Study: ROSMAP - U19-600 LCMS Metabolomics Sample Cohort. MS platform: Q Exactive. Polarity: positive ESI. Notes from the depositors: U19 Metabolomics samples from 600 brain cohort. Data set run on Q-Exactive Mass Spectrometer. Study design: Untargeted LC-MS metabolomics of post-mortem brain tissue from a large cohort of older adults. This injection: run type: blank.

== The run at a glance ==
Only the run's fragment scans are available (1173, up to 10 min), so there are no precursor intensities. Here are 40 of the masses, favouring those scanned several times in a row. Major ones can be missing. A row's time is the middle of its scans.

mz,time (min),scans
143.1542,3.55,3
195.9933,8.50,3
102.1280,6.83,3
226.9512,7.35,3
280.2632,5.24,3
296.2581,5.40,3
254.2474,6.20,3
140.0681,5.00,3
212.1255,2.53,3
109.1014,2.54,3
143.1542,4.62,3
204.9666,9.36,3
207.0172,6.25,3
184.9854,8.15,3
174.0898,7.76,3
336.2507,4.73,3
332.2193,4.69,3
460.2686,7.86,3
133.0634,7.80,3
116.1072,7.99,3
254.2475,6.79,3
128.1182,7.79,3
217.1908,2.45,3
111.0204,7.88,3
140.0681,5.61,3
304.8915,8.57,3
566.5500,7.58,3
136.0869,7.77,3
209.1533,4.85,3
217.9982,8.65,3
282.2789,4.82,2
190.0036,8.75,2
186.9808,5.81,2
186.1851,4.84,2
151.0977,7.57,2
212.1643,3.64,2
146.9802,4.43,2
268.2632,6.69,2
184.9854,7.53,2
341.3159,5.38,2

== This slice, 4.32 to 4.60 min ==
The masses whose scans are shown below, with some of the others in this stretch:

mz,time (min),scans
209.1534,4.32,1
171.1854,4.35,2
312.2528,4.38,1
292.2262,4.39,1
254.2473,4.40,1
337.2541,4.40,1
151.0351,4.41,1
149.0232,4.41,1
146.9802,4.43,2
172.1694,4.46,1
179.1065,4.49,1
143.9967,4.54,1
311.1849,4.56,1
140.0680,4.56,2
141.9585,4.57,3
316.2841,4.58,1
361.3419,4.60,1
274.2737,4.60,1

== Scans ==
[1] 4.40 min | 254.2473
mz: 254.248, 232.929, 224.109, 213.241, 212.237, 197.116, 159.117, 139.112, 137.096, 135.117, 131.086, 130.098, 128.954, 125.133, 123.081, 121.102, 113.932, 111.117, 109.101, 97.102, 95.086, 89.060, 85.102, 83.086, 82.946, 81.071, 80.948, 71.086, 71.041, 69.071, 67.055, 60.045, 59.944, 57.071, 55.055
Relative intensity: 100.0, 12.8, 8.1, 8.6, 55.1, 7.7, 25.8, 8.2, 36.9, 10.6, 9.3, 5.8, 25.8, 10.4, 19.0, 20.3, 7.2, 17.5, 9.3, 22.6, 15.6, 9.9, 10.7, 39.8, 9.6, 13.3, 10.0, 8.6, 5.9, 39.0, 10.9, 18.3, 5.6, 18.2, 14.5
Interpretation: Likely formula C16H31NO ([M+H]+, ion C16H32NO+).
Assigned peaks: 254.248: precursor | 212.237: C14H30N+ (loss of C2H2O) | 139.112: C9H15O+ | 137.096: C9H13O+ | 135.117: C10H15+ | 125.133: C9H17+ | 123.081: C8H11O+ | 121.102: C9H13+ | 111.117: C8H15+ | 109.101: C8H13+ | 97.102: C7H13+ | 95.086: C7H11+ | 85.102: C6H13+ | 83.086: C6H11+ | 81.071: C6H9+ | 71.086: C5H11+ | 69.071: C5H9+ | 67.055: C5H7+ | 60.045: C2H6NO+ | 57.071: C4H9+ | 55.055: C4H7+
Ranked candidates for C16H31NO [M+H]+: N-[(E)-tetradec-2-enyl]acetamide, CCCCCCCCCCCC=CCNC(C)=O 22% | not listed 78%

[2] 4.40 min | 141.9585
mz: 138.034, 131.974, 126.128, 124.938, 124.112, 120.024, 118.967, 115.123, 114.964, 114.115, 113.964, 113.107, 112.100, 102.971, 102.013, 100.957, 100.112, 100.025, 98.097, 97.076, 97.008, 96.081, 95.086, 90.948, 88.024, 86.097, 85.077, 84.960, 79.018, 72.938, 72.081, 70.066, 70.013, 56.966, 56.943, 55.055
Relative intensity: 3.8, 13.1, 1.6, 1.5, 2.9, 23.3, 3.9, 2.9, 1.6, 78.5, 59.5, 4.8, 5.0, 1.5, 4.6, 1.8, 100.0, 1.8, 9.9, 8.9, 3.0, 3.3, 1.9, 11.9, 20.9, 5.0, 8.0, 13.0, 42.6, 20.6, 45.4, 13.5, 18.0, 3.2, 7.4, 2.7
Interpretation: Reads as iron adduct ion (FeC3H4NO2+). This scan alone may not settle the call.

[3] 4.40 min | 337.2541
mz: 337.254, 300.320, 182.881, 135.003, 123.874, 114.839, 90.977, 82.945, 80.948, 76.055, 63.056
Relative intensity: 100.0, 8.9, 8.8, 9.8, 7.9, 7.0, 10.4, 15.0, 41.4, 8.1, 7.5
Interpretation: Ion formula probably C18H35NNaO3+. What was isolated is the M+1 isotope of that ion.

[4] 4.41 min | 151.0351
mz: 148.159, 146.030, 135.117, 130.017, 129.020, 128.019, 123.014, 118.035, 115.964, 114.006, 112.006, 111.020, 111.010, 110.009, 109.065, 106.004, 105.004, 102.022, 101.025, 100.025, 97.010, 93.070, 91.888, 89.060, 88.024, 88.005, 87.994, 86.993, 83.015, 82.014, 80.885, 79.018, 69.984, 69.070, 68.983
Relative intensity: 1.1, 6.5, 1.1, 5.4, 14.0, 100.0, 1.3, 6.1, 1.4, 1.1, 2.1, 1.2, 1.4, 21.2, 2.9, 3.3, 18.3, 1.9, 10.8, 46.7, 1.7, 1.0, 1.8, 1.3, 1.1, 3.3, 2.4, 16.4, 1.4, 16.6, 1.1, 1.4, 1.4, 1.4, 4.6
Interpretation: Reads as magnesium adduct ion (MgC5H7N2O2+).

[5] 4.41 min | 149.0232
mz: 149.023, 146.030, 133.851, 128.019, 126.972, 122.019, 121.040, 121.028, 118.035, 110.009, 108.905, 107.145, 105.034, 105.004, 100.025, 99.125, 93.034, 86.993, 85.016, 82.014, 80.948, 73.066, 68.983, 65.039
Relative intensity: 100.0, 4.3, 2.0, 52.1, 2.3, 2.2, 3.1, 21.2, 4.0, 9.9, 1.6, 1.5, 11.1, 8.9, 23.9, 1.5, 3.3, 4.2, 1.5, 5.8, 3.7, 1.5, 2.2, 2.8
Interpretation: The ion is C8H5O3+.

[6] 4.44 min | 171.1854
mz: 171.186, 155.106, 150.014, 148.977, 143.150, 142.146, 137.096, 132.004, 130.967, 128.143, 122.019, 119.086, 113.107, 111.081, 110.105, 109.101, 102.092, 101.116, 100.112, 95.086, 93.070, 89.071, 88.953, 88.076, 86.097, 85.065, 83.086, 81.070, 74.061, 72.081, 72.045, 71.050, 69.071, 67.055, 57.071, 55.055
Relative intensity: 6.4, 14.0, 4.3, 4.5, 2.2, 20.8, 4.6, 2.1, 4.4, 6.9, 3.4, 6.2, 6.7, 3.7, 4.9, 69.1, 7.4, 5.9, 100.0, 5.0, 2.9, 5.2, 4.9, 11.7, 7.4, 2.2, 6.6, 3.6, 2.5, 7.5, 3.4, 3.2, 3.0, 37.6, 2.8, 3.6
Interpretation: Likely formula C10H22N2 ([M+H]+, ion C10H23N2+).
Assigned peaks: 171.186: precursor | 128.143: C8H18N+ (loss of C2H5N) | 113.107: C6H13N2+ (loss of C4H10) | 100.112: C6H14N+ (loss of C4H9N) | 86.097: C5H12N+ (loss of C5H11N) | 83.086: C6H11+ (loss of C4H12N2) | 72.081: C4H10N+ (loss of C6H13N) | 67.055: C5H7+

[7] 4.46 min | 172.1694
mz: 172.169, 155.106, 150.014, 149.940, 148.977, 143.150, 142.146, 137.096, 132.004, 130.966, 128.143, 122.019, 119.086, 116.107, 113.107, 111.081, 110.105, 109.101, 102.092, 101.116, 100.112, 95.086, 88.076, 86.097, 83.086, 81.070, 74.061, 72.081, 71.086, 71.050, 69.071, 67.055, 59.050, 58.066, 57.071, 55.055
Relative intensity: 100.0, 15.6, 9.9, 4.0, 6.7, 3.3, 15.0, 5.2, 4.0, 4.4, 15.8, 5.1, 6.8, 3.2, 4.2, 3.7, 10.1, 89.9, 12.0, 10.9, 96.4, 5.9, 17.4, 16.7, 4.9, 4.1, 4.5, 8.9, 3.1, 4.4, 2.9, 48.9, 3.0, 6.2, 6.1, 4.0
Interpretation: Likely formula C10H21NO ([M+H]+, ion C10H22NO+).
Assigned peaks: 172.169: precursor | 128.143: C8H18N+ (loss of C2H4O) | 109.101: C8H13+ | 102.092: C5H12NO+ (loss of C5H10) | 100.112: C6H14N+ (loss of C4H8O) | 95.086: C7H11+ | 88.076: C4H10NO+ (loss of C6H12) | 86.097: C5H12N+ (loss of C5H10O) | 83.086: C6H11+ (loss of C4H11NO) | 81.070: C6H9+ | 74.061: C3H8NO+ (loss of C7H14) | 72.081: C4H10N+ | 71.050: C4H7O+ | 67.055: C5H7+ | 58.066: C3H8N+ | 57.071: C4H9+ | 55.055: C4H7+

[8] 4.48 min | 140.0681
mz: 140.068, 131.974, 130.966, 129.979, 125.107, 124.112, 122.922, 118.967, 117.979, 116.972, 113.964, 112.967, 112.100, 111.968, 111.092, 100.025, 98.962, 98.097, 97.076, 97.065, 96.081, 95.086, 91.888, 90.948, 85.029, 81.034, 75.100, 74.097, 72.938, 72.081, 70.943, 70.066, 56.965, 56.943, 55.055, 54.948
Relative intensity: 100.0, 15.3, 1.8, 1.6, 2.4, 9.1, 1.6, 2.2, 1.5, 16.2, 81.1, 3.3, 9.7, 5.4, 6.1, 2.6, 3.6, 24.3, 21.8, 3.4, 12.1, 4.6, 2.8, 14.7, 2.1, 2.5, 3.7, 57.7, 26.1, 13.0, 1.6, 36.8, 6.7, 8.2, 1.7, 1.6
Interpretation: Not annotated.

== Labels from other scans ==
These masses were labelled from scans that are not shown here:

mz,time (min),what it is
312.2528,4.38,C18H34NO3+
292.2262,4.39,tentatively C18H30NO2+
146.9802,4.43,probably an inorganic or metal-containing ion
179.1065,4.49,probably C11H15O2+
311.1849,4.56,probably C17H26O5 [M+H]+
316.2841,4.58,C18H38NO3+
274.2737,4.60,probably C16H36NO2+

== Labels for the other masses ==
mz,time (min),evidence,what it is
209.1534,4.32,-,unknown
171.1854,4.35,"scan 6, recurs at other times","probably C10H22N2 [M+H]+ (perhaps background, or a peak's tail)"
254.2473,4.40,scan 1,probably C16H31NO [M+H]+
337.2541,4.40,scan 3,perhaps an isotope peak of C18H35NNaO3+
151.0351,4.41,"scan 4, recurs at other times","probably a magnesium adduct ion (perhaps background, or a peak's tail)"
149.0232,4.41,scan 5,probably C8H5O3+
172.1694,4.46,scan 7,probably C10H21NO [M+H]+
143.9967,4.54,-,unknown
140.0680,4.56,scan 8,unknown
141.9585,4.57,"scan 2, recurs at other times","probably an iron adduct ion (perhaps background, or a peak's tail)"
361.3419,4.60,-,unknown